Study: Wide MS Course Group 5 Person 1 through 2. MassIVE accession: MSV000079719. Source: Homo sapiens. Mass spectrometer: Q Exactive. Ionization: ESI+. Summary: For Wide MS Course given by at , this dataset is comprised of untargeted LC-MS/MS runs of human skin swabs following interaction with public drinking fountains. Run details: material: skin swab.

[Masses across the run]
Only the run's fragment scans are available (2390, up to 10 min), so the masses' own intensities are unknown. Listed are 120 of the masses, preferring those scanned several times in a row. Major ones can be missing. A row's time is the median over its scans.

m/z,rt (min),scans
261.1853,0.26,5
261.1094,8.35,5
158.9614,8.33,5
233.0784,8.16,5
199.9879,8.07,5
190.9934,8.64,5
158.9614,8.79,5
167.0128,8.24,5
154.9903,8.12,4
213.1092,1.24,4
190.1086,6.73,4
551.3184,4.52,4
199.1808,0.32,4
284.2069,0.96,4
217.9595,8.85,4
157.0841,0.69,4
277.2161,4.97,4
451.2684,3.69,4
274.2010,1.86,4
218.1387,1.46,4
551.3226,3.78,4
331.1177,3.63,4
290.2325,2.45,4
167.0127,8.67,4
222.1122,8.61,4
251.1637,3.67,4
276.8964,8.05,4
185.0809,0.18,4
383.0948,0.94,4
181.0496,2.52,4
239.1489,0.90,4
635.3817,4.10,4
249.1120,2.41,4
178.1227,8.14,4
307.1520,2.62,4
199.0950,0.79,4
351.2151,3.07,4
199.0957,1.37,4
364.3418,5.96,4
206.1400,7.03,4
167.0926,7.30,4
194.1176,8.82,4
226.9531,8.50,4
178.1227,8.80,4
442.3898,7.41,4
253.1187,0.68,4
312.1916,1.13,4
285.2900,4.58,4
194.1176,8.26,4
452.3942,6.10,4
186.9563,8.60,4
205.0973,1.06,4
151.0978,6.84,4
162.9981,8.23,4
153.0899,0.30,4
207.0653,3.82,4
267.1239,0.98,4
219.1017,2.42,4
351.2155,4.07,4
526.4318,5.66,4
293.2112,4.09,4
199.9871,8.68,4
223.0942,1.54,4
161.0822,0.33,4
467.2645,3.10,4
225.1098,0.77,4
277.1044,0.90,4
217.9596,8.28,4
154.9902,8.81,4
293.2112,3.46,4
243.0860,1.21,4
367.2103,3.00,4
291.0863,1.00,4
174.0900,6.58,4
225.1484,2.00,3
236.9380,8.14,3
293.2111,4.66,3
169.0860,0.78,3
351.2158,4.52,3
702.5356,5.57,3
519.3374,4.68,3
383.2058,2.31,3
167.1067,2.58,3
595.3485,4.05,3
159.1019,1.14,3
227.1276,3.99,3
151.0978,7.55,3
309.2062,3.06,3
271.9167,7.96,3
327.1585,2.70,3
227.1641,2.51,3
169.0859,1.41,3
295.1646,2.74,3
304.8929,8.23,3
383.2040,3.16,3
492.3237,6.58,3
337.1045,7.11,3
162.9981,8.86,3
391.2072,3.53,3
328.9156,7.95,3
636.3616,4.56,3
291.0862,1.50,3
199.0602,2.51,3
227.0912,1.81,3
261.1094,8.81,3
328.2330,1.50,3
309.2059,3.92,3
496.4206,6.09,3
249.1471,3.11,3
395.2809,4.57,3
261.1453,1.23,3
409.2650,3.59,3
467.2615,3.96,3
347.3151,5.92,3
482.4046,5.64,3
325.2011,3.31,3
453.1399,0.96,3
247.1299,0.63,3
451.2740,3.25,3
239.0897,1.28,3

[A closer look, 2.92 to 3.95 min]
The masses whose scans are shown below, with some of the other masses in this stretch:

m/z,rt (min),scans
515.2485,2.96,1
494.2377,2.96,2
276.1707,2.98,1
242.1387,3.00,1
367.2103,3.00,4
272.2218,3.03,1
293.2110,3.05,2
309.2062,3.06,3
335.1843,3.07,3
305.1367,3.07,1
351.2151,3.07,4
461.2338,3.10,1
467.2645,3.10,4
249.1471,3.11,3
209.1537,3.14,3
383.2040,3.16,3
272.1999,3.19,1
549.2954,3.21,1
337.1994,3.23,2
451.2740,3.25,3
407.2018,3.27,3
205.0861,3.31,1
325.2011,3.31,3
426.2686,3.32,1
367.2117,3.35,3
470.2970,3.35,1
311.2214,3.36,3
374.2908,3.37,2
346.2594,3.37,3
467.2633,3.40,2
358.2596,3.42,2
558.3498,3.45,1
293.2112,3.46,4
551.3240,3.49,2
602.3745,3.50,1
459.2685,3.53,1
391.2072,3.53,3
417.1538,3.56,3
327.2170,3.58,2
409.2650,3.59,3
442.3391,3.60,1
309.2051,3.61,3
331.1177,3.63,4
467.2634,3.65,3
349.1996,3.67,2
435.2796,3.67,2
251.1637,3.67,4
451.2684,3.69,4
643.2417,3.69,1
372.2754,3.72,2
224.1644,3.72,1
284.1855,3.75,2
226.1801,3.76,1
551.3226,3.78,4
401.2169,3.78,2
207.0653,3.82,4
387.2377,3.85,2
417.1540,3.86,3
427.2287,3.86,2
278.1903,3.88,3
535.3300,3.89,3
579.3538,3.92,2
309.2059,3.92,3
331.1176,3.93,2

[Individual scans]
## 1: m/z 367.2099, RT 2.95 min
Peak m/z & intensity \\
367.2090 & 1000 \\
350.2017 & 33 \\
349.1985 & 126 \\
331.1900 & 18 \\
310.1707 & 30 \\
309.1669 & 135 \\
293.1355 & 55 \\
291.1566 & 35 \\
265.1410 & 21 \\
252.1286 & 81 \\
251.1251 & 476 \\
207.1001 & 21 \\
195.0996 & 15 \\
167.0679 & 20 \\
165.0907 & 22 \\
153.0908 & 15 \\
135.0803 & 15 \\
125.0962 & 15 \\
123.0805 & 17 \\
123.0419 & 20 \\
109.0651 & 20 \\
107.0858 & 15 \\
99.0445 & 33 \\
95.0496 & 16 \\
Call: The ion is C18H32NaO6+. This ion alone may not settle the call. Estimated probability 0.93.
Annotated peaks:
  m/z 99.0445 C5H7O2+
  m/z 109.0651 C7H9O+
  m/z 123.0419 C5H8NaO2+
  m/z 165.0907 C10H13O2+
  m/z 167.0679 C7H12NaO3+
  m/z 207.1001 C10H16NaO3+
  m/z 251.1251 C12H20NaO4+
  m/z 265.1410 C13H22NaO4+
  m/z 291.1566 C15H24NaO4+ (C3H8O2 lost)
  m/z 293.1355 C14H22NaO5+ (C4H10O lost)
  m/z 309.1669 C15H26NaO5+ (C3H6O lost)
  m/z 349.1985 C18H30NaO5+ (H2O lost)
  m/z 367.2090 C18H32NaO6+ (precursor)

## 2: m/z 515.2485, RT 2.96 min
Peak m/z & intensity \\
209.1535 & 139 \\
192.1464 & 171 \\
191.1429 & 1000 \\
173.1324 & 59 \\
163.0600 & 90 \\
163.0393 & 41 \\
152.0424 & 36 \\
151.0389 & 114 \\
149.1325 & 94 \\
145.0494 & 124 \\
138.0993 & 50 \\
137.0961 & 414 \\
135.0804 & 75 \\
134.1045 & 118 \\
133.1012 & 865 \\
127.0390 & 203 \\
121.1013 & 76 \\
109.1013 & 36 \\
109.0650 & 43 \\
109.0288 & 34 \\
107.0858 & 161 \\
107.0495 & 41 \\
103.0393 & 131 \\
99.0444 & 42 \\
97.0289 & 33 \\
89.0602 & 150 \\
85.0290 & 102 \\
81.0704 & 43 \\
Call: Level 3: related to the [M+H]+ ion of a known compound, CC1=C(C=CC(C)OC2OC(CO)C(O)C(O)C2OC2OCC(O)(CO)C2O)C(C)(C)CC(=O)C1, with +C (+12.0000 Da). 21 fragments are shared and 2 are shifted. Formula C25H38O11, [M+H]+. The formula is firmer than the structure.
Annotated peaks:
  m/z 81.0704 C6H9+
  m/z 85.0290 C4H5O2+
  m/z 97.0289 C5H5O2+
  m/z 107.0495 C7H7O+
  m/z 107.0858 C8H11+
  m/z 109.0288 C6H5O2+
  m/z 109.0650 C7H9O+
  m/z 109.1013 C8H13+
  m/z 121.1013 C9H13+
  m/z 133.1012 C10H13+
  m/z 135.0804 C9H11O+
  m/z 137.0961 C9H13O+
  m/z 145.0494 C6H9O4+
  m/z 149.1325 C11H17+
  m/z 173.1324 C13H17+
  m/z 191.1429 C13H19O+
  m/z 209.1535 C13H21O2+

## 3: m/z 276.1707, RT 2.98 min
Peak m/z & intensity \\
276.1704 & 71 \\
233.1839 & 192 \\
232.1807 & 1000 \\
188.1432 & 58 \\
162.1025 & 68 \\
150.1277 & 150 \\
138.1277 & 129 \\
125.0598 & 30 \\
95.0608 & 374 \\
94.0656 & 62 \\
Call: The ion is C15H22N3O2+. Estimated probability 0.95.
Candidates for C15H21N3O2 [M+H]+, with the chance of each:
  CCCCCc1cccn1C(Cc1cnc[nH]1)C(=O)O (in silico) 0.12
  something else 0.88
Annotated peaks:
  m/z 94.0656 C6H8N+
  m/z 95.0608 C5H7N2+
  m/z 138.1277 C9H16N+
  m/z 150.1277 C10H16N+
  m/z 162.1025 C9H12N3+
  m/z 188.1432 C13H18N+ (C2H4N2O2 lost)
  m/z 232.1807 C14H22N3+ (CO2 lost)
  m/z 276.1704 C15H22N3O2+ (precursor)

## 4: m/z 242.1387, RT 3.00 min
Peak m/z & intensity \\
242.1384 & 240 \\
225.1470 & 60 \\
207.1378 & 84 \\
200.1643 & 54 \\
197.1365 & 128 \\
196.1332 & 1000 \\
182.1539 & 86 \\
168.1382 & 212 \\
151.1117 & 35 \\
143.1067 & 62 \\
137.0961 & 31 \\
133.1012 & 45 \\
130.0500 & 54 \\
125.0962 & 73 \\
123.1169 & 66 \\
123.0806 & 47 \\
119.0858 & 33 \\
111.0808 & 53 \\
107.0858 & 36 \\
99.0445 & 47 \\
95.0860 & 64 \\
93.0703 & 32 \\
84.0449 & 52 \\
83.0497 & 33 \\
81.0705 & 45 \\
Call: Ion C12H20NO4+, likely [M+H]+ of C12H19NO4; structure open. Estimated probability 0.80.
Candidates for C12H19NO4 [M+H]+, with the chance of each:
  CCC(C)(C)C(=O)C(=O)N1CCCC1C(=O)O 0.07
  CCCCCCC(=O)N1C(=O)CCC1C(=O)O (in silico) 0.04
  something else 0.89
Annotated peaks:
  m/z 81.0705 C6H9+
  m/z 84.0449 C4H6NO+
  m/z 95.0860 C7H11+
  m/z 99.0445 C5H7O2+
  m/z 111.0808 C7H11O+
  m/z 123.1169 C9H15+
  m/z 130.0500 C5H8NO3+
  m/z 133.1012 C10H13+
  m/z 143.1067 C8H15O2+ (C4H5NO2 lost)
  m/z 168.1382 C10H18NO+ (C2H2O3 lost)
  m/z 196.1332 C11H18NO2+ (CH2O2 lost)
  m/z 242.1384 C12H20NO4+ (precursor)

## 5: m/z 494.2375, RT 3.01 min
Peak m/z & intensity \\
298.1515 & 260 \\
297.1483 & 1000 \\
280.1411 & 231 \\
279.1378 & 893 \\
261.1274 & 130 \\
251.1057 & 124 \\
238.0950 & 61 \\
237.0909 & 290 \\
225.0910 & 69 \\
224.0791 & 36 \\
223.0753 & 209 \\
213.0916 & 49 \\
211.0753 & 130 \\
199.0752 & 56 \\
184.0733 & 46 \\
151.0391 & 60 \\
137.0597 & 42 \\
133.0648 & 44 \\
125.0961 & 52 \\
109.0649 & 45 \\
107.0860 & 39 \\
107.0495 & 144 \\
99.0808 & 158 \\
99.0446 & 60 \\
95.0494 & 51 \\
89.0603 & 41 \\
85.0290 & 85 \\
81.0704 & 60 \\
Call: Ion C25H36NO9+, likely [M+NH4]+ of C25H32O9; structure open. Estimated probability 0.99.
Annotated peaks:
  m/z 81.0704 C6H9+
  m/z 85.0290 C4H5O2+
  m/z 89.0603 C4H9O2+
  m/z 95.0494 C6H7O+
  m/z 99.0446 C5H7O2+
  m/z 99.0808 C6H11O+
  m/z 107.0495 C7H7O+
  m/z 109.0649 C7H9O+
  m/z 133.0648 C9H9O+
  m/z 137.0597 C8H9O2+
  m/z 151.0391 C8H7O3+
  m/z 199.0752 C13H11O2+
  m/z 211.0753 C14H11O2+
  m/z 213.0916 C14H13O2+
  m/z 223.0753 C15H11O2+
  m/z 225.0910 C15H13O2+
  m/z 237.0909 C16H13O2+
  m/z 251.1057 C17H15O2+
  m/z 261.1274 C19H17O+
  m/z 297.1483 C19H21O3+

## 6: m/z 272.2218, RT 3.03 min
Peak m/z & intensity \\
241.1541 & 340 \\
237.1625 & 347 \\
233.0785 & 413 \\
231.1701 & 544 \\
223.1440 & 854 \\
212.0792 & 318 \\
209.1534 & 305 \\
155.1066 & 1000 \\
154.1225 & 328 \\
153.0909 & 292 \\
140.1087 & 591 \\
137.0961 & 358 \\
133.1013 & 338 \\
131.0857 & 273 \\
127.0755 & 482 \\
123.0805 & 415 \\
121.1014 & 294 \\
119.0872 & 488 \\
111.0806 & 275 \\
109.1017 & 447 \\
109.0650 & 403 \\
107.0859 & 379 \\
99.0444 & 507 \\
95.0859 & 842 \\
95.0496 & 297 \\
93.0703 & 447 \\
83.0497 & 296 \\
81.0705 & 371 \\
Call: The ion is C15H30NO3+. Estimated probability 1.00.
Annotated peaks:
  m/z 81.0705 C6H9+
  m/z 83.0497 C5H7O+
  m/z 93.0703 C7H9+
  m/z 95.0496 C6H7O+
  m/z 95.0859 C7H11+
  m/z 99.0444 C5H7O2+
  m/z 107.0859 C8H11+
  m/z 109.0650 C7H9O+
  m/z 109.1017 C8H13+
  m/z 111.0806 C7H11O+
  m/z 121.1014 C9H13+
  m/z 127.0755 C7H11O2+
  m/z 131.0857 C10H11+
  m/z 133.1013 C10H13+
  m/z 137.0961 C9H13O+
  m/z 154.1225 C9H16NO+
  m/z 155.1066 C9H15O2+
  m/z 209.1534 C13H21O2+

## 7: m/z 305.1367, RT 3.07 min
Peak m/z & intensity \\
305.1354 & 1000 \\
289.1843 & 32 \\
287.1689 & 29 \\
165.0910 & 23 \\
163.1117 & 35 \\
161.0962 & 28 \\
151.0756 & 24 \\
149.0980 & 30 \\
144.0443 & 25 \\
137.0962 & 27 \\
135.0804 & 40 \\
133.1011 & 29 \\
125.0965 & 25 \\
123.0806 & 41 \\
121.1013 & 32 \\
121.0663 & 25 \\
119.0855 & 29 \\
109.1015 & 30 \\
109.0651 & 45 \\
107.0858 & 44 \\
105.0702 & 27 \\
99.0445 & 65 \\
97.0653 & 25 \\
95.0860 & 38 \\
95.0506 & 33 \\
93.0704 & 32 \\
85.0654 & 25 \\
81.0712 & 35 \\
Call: The ion is C15H22NaO5+. This ion alone may not settle the call. Estimated probability 0.90.
Annotated peaks:
  m/z 85.0654 C5H9O+
  m/z 93.0704 C7H9+
  m/z 95.0860 C7H11+
  m/z 97.0653 C6H9O+
  m/z 99.0445 C5H7O2+
  m/z 105.0702 C8H9+
  m/z 107.0858 C8H11+
  m/z 109.0651 C7H9O+
  m/z 109.1015 C8H13+
  m/z 119.0855 C9H11+
  m/z 121.1013 C9H13+
  m/z 133.1011 C10H13+
  m/z 135.0804 C9H11O+
  m/z 137.0962 C9H13O+
  m/z 151.0756 C9H11O2+
  m/z 161.0962 C11H13O+
  m/z 163.1117 C11H15O+
  m/z 165.0910 C10H13O2+
  m/z 305.1354 C15H22NaO5+ (precursor)

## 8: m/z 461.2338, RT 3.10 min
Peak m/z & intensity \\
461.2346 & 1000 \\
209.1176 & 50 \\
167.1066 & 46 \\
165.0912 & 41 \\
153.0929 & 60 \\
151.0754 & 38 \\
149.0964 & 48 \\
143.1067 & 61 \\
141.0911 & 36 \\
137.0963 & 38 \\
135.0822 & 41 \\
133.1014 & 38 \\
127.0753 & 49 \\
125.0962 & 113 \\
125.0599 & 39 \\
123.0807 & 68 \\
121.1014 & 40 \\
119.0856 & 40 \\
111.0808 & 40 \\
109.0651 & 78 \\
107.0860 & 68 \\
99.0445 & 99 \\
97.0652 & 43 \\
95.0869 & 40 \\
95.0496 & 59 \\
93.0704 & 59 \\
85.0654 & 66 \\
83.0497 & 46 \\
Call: Level 4: C26H34FO6+.
Annotated peaks:
  m/z 83.0497 C5H7O+
  m/z 85.0654 C5H9O+
  m/z 97.0652 C6H9O+
  m/z 99.0445 C5H7O2+
  m/z 111.0808 C7H11O+
  m/z 119.0856 C9H11+
  m/z 121.1014 C9H13+
  m/z 125.0599 C7H9O2+
  m/z 127.0753 C7H11O2+
  m/z 133.1014 C10H13+
  m/z 135.0822 C6H12FO2+
  m/z 137.0963 C9H13O+
  m/z 141.0911 C8H13O2+
  m/z 143.1067 C8H15O2+
  m/z 151.0754 C9H11O2+
  m/z 153.0929 C6H14FO3+
  m/z 165.0912 C10H13O2+
  m/z 167.1066 C10H15O2+
  m/z 461.2346 C26H34FO6+ (precursor)

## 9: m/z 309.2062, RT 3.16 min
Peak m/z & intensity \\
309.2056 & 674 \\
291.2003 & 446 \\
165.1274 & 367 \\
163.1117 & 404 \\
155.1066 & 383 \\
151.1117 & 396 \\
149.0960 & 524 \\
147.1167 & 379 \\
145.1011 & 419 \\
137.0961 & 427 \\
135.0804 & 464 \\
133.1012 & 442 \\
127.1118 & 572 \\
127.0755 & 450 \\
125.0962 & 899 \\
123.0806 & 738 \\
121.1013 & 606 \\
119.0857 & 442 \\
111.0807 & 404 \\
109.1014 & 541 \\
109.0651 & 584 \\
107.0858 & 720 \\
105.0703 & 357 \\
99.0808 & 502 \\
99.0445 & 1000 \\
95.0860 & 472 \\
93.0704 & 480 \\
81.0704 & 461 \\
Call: The ion is C18H29O4+. Estimated probability 1.00.
Annotated peaks:
  m/z 81.0704 C6H9+
  m/z 93.0704 C7H9+
  m/z 95.0860 C7H11+
  m/z 99.0445 C5H7O2+
  m/z 99.0808 C6H11O+
  m/z 105.0703 C8H9+
  m/z 107.0858 C8H11+
  m/z 109.0651 C7H9O+
  m/z 109.1014 C8H13+
  m/z 111.0807 C7H11O+
  m/z 119.0857 C9H11+
  m/z 121.1013 C9H13+
  m/z 127.0755 C7H11O2+
  m/z 127.1118 C8H15O+
  m/z 133.1012 C10H13+
  m/z 135.0804 C9H11O+
  m/z 137.0961 C9H13O+
  m/z 145.1011 C11H13+
  m/z 147.1167 C11H15+
  m/z 149.0960 C10H13O+
  m/z 151.1117 C10H15O+
  m/z 155.1066 C9H15O2+
  m/z 163.1117 C11H15O+
  m/z 165.1274 C11H17O+
  m/z 309.2056 C18H29O4+ (precursor)

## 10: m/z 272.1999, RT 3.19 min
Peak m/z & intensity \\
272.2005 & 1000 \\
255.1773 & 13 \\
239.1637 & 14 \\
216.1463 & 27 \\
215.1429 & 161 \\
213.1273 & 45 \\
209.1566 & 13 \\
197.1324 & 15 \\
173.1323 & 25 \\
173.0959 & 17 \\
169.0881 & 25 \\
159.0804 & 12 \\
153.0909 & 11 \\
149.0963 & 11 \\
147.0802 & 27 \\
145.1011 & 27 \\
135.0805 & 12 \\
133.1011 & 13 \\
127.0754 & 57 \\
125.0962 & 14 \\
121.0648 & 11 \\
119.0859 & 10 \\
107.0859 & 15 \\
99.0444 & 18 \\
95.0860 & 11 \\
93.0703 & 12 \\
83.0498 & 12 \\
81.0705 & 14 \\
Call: Ion C18H26NO+, likely [M+H]+ of C18H25NO; structure open. Estimated probability 0.94.
Annotated peaks:
  m/z 81.0705 C6H9+
  m/z 83.0498 C5H7O+
  m/z 93.0703 C7H9+
  m/z 95.0860 C7H11+
  m/z 107.0859 C8H11+
  m/z 119.0859 C9H11+
  m/z 121.0648 C8H9O+
  m/z 133.1011 C10H13+
  m/z 135.0805 C9H11O+
  m/z 145.1011 C11H13+
  m/z 147.0802 C10H11O+
  m/z 149.0963 C10H13O+
  m/z 159.0804 C11H11O+
  m/z 169.0881 C12H11N+•
  m/z 173.0959 C12H13O+ (C6H13N lost)
  m/z 173.1323 C13H17+ (C5H9NO lost)
  m/z 197.1324 C15H17+ (C3H9NO lost)
  m/z 213.1273 C15H17O+ (C3H9N lost)
  m/z 215.1429 C15H19O+ (C3H7N lost)
  m/z 272.2005 C18H26NO+ (precursor)

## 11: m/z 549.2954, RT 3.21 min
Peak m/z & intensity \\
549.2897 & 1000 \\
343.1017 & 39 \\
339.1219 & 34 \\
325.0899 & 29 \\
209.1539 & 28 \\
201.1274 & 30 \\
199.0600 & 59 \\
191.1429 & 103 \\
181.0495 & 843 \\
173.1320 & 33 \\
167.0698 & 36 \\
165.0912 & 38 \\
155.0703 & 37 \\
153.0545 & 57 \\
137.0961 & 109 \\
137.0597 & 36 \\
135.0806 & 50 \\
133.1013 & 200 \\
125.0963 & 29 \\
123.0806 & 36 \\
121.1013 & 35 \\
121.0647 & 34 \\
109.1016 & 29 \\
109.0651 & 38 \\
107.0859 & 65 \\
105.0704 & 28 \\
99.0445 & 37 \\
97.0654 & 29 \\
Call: Formula candidates: C32H41N2O6+, score 0.33. Low-mass fragments fit 137.0961 C9H13O+, 135.0806 C9H11O+, 133.1013 C10H13+, 107.0859 C8H11+.

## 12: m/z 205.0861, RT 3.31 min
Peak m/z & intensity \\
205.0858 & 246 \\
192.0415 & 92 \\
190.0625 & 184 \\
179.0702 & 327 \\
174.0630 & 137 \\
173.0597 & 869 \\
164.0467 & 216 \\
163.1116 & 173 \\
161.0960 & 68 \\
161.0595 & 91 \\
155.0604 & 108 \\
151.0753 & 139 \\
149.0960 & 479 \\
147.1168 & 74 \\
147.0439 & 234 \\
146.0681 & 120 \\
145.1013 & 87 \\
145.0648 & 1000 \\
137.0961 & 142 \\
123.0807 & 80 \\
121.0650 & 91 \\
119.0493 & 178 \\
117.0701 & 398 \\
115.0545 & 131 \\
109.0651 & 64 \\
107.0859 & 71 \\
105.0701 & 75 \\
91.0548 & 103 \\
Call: The ion is C12H13O3+. Estimated probability 1.00.
Annotated peaks:
  m/z 91.0548 C7H7+
  m/z 105.0701 C8H9+
  m/z 107.0859 C8H11+ (C4H2O3 lost)
  m/z 109.0651 C7H9O+ (C5H4O2 lost)
  m/z 115.0545 C9H7+ (C3H6O3 lost)
  m/z 117.0701 C9H9+ (C3H4O3 lost)
  m/z 119.0493 C8H7O+ (C4H6O2 lost)
  m/z 121.0650 C8H9O+ (C4H4O2 lost)
  m/z 145.0648 C10H9O+ (C2H4O2 lost)
  m/z 147.0439 C9H7O2+ (C3H6O lost)
  m/z 149.0960 C10H13O+ (C2O2 lost)
  m/z 151.0753 C9H11O2+ (C3H2O lost)
  m/z 161.0595 C10H9O2+ (C2H4O lost)
  m/z 161.0960 C11H13O+ (CO2 lost)
  m/z 164.0467 C9H8O3+•
  m/z 173.0597 C11H9O2+ (CH4O lost)
  m/z 179.0702 C10H11O3+ (C2H2 lost)
  m/z 190.0625 C11H10O3+•
  m/z 205.0858 C12H13O3+ (precursor)

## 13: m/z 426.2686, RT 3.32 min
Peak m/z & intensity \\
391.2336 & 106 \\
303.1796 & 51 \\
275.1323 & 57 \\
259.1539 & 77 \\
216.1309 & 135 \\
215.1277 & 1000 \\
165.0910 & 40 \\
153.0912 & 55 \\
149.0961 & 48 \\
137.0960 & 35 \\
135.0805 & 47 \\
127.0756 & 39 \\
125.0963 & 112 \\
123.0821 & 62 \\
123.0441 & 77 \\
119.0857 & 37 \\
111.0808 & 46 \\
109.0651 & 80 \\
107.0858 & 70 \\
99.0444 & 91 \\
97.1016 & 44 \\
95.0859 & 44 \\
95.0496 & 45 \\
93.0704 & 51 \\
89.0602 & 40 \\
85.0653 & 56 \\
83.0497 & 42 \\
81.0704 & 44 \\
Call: Best ion formula, uncertain: C19H40NO9+. Estimated probability 0.77.
Annotated peaks:
  m/z 81.0704 C6H9+
  m/z 83.0497 C5H7O+
  m/z 85.0653 C5H9O+
  m/z 89.0602 C4H9O2+
  m/z 93.0704 C7H9+
  m/z 95.0496 C6H7O+
  m/z 95.0859 C7H11+
  m/z 97.1016 C7H13+
  m/z 99.0444 C5H7O2+
  m/z 107.0858 C8H11+
  m/z 109.0651 C7H9O+
  m/z 111.0808 C7H11O+
  m/z 123.0441 C7H7O2+
  m/z 135.0805 C9H11O+
  m/z 149.0961 C10H13O+
  m/z 153.0912 C9H13O2+
  m/z 165.0910 C10H13O2+
  m/z 215.1277 C11H19O4+
  m/z 391.2336 C19H35O8+ (H2O + NH3 lost)

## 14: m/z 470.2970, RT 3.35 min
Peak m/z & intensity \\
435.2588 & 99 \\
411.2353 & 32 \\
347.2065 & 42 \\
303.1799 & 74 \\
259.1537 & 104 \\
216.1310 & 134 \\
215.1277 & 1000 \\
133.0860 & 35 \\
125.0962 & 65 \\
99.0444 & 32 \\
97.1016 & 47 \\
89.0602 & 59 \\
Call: Ion C21H44NO10+, likely [M+NH4]+ of C21H40O10; structure open. Estimated probability 0.94.
Candidates for C21H40O10 [M+NH4]+, with the chance of each:
  O=C(O)CCCCCCCC(=O)OCCOCCOCCOCCOCCOCCO (in silico) 0.19
  something else 0.81
Annotated peaks:
  m/z 89.0602 C4H9O2+
  m/z 97.1016 C7H13+
  m/z 215.1277 C11H19O4+
  m/z 435.2588 C21H39O9+ (H2O + NH3 lost)

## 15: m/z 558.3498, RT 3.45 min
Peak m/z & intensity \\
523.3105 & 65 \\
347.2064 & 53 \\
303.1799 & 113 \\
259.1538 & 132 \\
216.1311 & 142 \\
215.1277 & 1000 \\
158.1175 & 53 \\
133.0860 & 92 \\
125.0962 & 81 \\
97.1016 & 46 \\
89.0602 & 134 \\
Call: Ion C25H52NO12+, likely [M+NH4]+ of C25H48O12; structure open. Estimated probability 0.97.
Candidates for C25H48O12 [M+NH4]+, with the chance of each:
  O=C(O)CCCCCCCC(=O)OCCOCCOCCOCCOCCOCCOCCOCCO (in silico) 0.13
  O=C(CCCCCCCC(=O)OCCOCCOCCOCCO)OCCOCCOCCOCCO (in silico) 0.09
  something else 0.78
Annotated peaks:
  m/z 89.0602 C4H9O2+
  m/z 97.1016 C7H13+
  m/z 133.0860 C6H13O3+
  m/z 158.1175 C8H16NO2+
  m/z 215.1277 C11H19O4+
  m/z 259.1538 C13H23O5+
  m/z 303.1799 C15H27O6+
  m/z 523.3105 C25H47O11+ (H2O + NH3 lost)

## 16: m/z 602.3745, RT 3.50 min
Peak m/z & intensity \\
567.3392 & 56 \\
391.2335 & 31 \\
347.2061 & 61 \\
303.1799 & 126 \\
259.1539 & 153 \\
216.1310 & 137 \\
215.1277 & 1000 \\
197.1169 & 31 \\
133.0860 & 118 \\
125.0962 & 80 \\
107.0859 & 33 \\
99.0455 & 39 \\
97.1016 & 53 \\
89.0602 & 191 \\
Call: Ion C27H56NO13+, likely [M+NH4]+ of C27H52O13; structure open. Estimated probability 0.96.
Candidates for C27H52O13 [M+NH4]+, with the chance of each:
  O=C(O)CCCCCCCC(=O)OCCOCCOCCOCCOCCOCCOCCOCCOCCO (in silico) 0.15
  O=C(CCCCCCCC(=O)OCCOCCOCCOCCOCCO)OCCOCCOCCOCCO (in silico) 0.07
  something else 0.78
Annotated peaks:
  m/z 89.0602 C4H9O2+
  m/z 97.1016 C7H13+
  m/z 133.0860 C6H13O3+
  m/z 215.1277 C11H19O4+
  m/z 259.1539 C13H23O5+
  m/z 303.1799 C15H27O6+
  m/z 567.3392 C27H51O12+ (H2O + NH3 lost)

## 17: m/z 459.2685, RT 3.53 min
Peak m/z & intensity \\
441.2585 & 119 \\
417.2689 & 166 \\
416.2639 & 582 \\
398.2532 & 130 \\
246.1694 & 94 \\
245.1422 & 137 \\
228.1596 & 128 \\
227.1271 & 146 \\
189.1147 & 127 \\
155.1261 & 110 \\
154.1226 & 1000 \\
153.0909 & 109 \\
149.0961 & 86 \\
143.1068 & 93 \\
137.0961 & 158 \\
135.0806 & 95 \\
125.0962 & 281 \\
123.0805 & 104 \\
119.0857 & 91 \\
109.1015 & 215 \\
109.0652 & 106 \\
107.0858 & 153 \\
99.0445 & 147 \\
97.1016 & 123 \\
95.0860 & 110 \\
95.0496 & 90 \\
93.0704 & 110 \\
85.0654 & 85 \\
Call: Ion C22H39N2O8+, likely [M+H]+ of C22H38N2O8; structure open. Estimated probability 0.93.
Annotated peaks:
  m/z 85.0654 C5H9O+
  m/z 93.0704 C7H9+
  m/z 95.0496 C6H7O+
  m/z 95.0860 C7H11+
  m/z 97.1016 C7H13+
  m/z 99.0445 C5H7O2+
  m/z 107.0858 C8H11+
  m/z 109.0652 C7H9O+
  m/z 109.1015 C8H13+
  m/z 119.0857 C9H11+
  m/z 135.0806 C9H11O+
  m/z 137.0961 C9H13O+
  m/z 143.1068 C8H15O2+
  m/z 149.0961 C10H13O+
  m/z 153.0909 C9H13O2+
  m/z 154.1226 C9H16NO+
  m/z 189.1147 C12H15NO+•
  m/z 227.1271 C12H19O4+
  m/z 228.1596 C12H22NO3+
  m/z 245.1422 C15H19NO2+•
  m/z 246.1694 C12H24NO4+
  m/z 398.2532 C21H36NO6+ (CH3NO2 lost)
  m/z 416.2639 C21H38NO7+ (HNCO lost)
  m/z 441.2585 C22H37N2O7+ (H2O lost)

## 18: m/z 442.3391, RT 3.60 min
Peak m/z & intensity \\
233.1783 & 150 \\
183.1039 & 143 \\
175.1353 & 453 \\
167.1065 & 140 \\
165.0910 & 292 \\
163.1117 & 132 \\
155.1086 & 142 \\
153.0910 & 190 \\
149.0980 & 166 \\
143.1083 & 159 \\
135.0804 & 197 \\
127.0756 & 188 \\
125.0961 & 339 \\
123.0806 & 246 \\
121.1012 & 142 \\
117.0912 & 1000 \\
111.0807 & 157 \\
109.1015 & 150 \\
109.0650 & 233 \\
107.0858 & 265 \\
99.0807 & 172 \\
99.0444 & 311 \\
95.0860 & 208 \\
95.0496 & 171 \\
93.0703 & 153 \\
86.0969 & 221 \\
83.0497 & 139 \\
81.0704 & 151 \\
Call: Best ion formula, uncertain: C21H48NO8+. Estimated probability 0.51.
Annotated peaks:
  m/z 81.0704 C6H9+
  m/z 83.0497 C5H7O+
  m/z 93.0703 C7H9+
  m/z 95.0496 C6H7O+
  m/z 95.0860 C7H11+
  m/z 99.0444 C5H7O2+
  m/z 99.0807 C6H11O+
  m/z 107.0858 C8H11+
  m/z 109.0650 C7H9O+
  m/z 109.1015 C8H13+
  m/z 111.0807 C7H11O+
  m/z 117.0912 C6H13O2+
  m/z 121.1012 C9H13+
  m/z 127.0756 C7H11O2+
  m/z 135.0804 C9H11O+
  m/z 153.0910 C9H13O2+
  m/z 163.1117 C11H15O+
  m/z 165.0910 C10H13O2+
  m/z 167.1065 C10H15O2+
  m/z 175.1353 C12H17N+•
  m/z 233.1783 C15H23NO+•

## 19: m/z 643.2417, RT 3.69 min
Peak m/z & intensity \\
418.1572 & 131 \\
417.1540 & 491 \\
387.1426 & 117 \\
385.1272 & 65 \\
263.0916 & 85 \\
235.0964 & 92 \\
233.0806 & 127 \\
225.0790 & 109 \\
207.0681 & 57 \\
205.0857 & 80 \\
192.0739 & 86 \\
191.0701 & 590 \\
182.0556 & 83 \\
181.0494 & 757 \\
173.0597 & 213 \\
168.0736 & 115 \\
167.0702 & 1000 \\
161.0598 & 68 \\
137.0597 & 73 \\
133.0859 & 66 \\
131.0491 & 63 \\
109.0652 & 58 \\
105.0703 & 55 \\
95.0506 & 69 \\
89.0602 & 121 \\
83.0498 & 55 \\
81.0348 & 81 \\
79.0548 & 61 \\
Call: [M+H]+ of C33H38O13. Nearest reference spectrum HDPP-syringaresinol, COc1cc(C2OCC3C(c4cc(OC)c(O)c(OC)c4)OCC23)cc(OC)c1OC(CO)C(=O)c1cc(OC)c(O)c(OC)c1; the fit is partial, so an isomer is as likely.
Annotated peaks:
  m/z 131.0491 C9H7O+
  m/z 137.0597 C8H9O2+
  m/z 161.0598 C10H9O2+
  m/z 167.0702 C9H11O3+
  m/z 173.0597 C11H9O2+
  m/z 181.0494 C9H9O4+
  m/z 191.0701 C11H11O3+
  m/z 205.0857 C12H13O3+
  m/z 233.0806 C13H13O4+
  m/z 235.0964 C13H15O4+
  m/z 263.0916 C14H15O5+
  m/z 385.1272 C21H21O7+
  m/z 417.1540 C22H25O8+

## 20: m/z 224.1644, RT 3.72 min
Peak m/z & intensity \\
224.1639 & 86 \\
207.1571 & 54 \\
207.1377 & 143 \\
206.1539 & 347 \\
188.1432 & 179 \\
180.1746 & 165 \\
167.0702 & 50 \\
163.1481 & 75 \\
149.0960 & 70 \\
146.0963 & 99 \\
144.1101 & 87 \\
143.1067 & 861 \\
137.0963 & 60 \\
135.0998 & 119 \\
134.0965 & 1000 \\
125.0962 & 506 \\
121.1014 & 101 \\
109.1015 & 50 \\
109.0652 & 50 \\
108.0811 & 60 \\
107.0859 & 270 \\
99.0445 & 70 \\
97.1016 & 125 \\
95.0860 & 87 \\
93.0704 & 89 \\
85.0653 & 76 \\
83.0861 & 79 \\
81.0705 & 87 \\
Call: The ion is C13H22NO2+. Estimated probability 1.00.
Annotated peaks:
  m/z 81.0705 C6H9+
  m/z 83.0861 C6H11+
  m/z 85.0653 C5H9O+
  m/z 93.0704 C7H9+
  m/z 95.0860 C7H11+
  m/z 97.1016 C7H13+
  m/z 99.0445 C5H7O2+
  m/z 107.0859 C8H11+
  m/z 108.0811 C7H10N+
  m/z 109.0652 C7H9O+
  m/z 109.1015 C8H13+
  m/z 121.1014 C9H13+
  m/z 134.0965 C9H12N+ (C4H10O2 lost)
  m/z 137.0963 C9H13O+ (C4H9NO lost)
  m/z 143.1067 C8H15O2+ (C5H7N lost)
  m/z 146.0963 C10H12N+
  m/z 149.0960 C10H13O+ (C3H9NO lost)
  m/z 163.1481 C12H19+ (CH3NO2 lost)
  m/z 180.1746 C12H22N+ (CO2 lost)
  m/z 188.1432 C13H18N+ (2 H2O lost)
  m/z 206.1539 C13H20NO+ (H2O lost)
  m/z 207.1377 C13H19O2+ (NH3 lost)
  m/z 224.1639 C13H22NO2+ (precursor)

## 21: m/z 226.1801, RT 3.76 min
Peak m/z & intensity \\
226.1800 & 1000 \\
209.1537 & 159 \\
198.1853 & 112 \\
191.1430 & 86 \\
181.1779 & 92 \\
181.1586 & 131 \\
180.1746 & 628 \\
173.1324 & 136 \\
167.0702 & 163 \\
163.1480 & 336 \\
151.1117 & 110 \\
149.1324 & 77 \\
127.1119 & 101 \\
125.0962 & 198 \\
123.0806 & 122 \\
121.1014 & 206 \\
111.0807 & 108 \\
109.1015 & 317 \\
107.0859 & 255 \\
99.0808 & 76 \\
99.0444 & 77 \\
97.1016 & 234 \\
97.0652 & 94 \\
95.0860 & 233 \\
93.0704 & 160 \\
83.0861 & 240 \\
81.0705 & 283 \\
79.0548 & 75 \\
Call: Level 3: related to the [M+H-H2O]+ ion of Brassylic acid, O=C(O)CCCCCCCCCCCC(=O)O, with +HN -O (-0.9840 Da). (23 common, 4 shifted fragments) Ion formula C13H24NO2+. Treat the relationship as a lead only.
Annotated peaks:
  m/z 79.0548 C6H7+
  m/z 81.0705 C6H9+
  m/z 83.0861 C6H11+
  m/z 93.0704 C7H9+
  m/z 95.0860 C7H11+
  m/z 97.0652 C6H9O+
  m/z 97.1016 C7H13+
  m/z 99.0808 C6H11O+
  m/z 107.0859 C8H11+
  m/z 109.1015 C8H13+
  m/z 111.0807 C7H11O+
  m/z 121.1014 C9H13+
  m/z 149.1324 C11H17+ (C2H7NO2 lost)
  m/z 163.1480 C12H19+ (CH5NO2 lost)
  m/z 173.1324 C13H17+ (2 H2O + NH3 lost)
  m/z 180.1746 C12H22N+ (CH2O2 lost)
  m/z 181.1586 C12H21O+ (CH3NO lost)
  m/z 191.1430 C13H19O+ (H2O + NH3 lost)
  m/z 209.1537 C13H21O2+ (NH3 lost)
  m/z 226.1800 C13H24NO2+ (precursor)

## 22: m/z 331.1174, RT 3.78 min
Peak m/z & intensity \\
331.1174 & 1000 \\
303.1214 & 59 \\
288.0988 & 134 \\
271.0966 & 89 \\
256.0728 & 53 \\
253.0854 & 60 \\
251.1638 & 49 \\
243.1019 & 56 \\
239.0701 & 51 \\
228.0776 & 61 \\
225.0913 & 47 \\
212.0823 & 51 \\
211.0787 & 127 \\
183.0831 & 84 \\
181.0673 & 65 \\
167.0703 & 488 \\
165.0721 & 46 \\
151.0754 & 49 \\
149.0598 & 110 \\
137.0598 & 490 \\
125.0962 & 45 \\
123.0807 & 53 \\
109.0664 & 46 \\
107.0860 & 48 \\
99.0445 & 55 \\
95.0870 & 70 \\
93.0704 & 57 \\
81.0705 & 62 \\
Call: Ion C18H19O6+, likely [M+H]+ of C18H18O6; structure open. Estimated probability 0.82.
Annotated peaks:
  m/z 81.0705 C6H9+
  m/z 93.0704 C7H9+
  m/z 99.0445 C5H7O2+
  m/z 107.0860 C8H11+
  m/z 137.0598 C8H9O2+
  m/z 149.0598 C9H9O2+
  m/z 151.0754 C9H11O2+
  m/z 167.0703 C9H11O3+
  m/z 225.0913 C15H13O2+
  m/z 228.0776 C14H12O3+•
  m/z 239.0701 C15H11O3+ (C3H8O3 lost)
  m/z 243.1019 C15H15O3+ (C3H4O3 lost)
  m/z 253.0854 C16H13O3+ (C2H6O3 lost)
  m/z 256.0728 C15H12O4+•
  m/z 271.0966 C16H15O4+ (C2H4O2 lost)
  m/z 288.0988 C16H16O5+•
  m/z 331.1174 C18H19O6+ (precursor)

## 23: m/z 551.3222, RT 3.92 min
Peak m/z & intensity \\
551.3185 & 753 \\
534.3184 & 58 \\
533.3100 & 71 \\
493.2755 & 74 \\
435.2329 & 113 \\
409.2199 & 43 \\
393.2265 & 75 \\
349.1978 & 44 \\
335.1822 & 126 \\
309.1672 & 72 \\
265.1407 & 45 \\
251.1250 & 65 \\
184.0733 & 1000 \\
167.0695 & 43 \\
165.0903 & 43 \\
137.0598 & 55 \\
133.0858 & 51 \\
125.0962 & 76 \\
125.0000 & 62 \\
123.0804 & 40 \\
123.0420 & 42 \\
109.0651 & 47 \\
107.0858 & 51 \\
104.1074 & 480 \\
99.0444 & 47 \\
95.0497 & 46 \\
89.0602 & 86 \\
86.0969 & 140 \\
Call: Low-mass fragments fit 107.0858 C8H11+, 104.1074 C5H14NO+, 89.0602 C4H9O2+, 86.0969 C5H12N+.

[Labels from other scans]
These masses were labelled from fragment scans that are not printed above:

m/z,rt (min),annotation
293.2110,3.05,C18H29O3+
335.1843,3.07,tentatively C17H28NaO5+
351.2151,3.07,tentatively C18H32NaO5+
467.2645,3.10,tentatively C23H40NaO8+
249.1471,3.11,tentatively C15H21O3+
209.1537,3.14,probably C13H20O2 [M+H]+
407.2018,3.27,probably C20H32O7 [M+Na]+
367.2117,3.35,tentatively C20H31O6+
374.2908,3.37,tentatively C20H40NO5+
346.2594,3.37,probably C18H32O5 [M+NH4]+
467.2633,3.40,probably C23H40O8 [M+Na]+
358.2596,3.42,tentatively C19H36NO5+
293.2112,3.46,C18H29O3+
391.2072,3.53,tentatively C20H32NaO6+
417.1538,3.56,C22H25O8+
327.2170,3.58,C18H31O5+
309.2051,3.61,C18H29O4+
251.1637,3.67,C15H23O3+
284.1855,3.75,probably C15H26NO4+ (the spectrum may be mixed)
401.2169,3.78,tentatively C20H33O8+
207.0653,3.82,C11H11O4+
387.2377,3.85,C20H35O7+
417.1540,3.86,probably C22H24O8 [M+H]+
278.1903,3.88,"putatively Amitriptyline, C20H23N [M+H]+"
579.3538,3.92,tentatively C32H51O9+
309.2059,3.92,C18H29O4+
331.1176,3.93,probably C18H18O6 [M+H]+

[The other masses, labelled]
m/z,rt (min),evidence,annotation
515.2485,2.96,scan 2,probably C25H38O11 [M+H]+
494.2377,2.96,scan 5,probably C25H32O9 [M+NH4]+
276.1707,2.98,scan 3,C15H22N3O2+
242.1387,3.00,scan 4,probably C12H19NO4 [M+H]+
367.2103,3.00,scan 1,probably C18H32NaO6+
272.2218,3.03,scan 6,C15H30NO3+
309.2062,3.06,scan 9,C18H29O4+
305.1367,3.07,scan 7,probably C15H22NaO5+
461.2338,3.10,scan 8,C26H34FO6+
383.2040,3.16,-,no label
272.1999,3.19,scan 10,probably C18H25NO [M+H]+
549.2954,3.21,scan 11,no label
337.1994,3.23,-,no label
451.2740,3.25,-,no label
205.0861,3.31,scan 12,C12H13O3+
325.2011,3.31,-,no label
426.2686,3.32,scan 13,tentatively C19H40NO9+
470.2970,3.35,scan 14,probably C21H40O10 [M+NH4]+
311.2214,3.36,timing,probably [M+H-H2O]+ of the molecule that gives 346.2594 (C18H32O5)
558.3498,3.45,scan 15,probably C25H48O12 [M+NH4]+
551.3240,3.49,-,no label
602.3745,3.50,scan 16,probably C27H52O13 [M+NH4]+
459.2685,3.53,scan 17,probably C22H38N2O8 [M+H]+
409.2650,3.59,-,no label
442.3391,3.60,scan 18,tentatively C21H48NO8+
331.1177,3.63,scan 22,probably C18H18O6 [M+H]+
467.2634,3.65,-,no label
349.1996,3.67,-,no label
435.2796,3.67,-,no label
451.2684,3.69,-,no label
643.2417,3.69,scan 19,"tentatively HDPP-syringaresinol or an isomer, C33H38O13 [M+H]+"
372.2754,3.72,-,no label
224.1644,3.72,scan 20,C13H22NO2+
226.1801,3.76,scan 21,C13H24NO2+
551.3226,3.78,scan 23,no label
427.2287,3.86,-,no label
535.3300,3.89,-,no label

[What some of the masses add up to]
- At 3.37 min, 2 masses probably come from one molecule, C18H32O5: 346.2594 [M+NH4]+ and 311.2214 [M+H-H2O]+.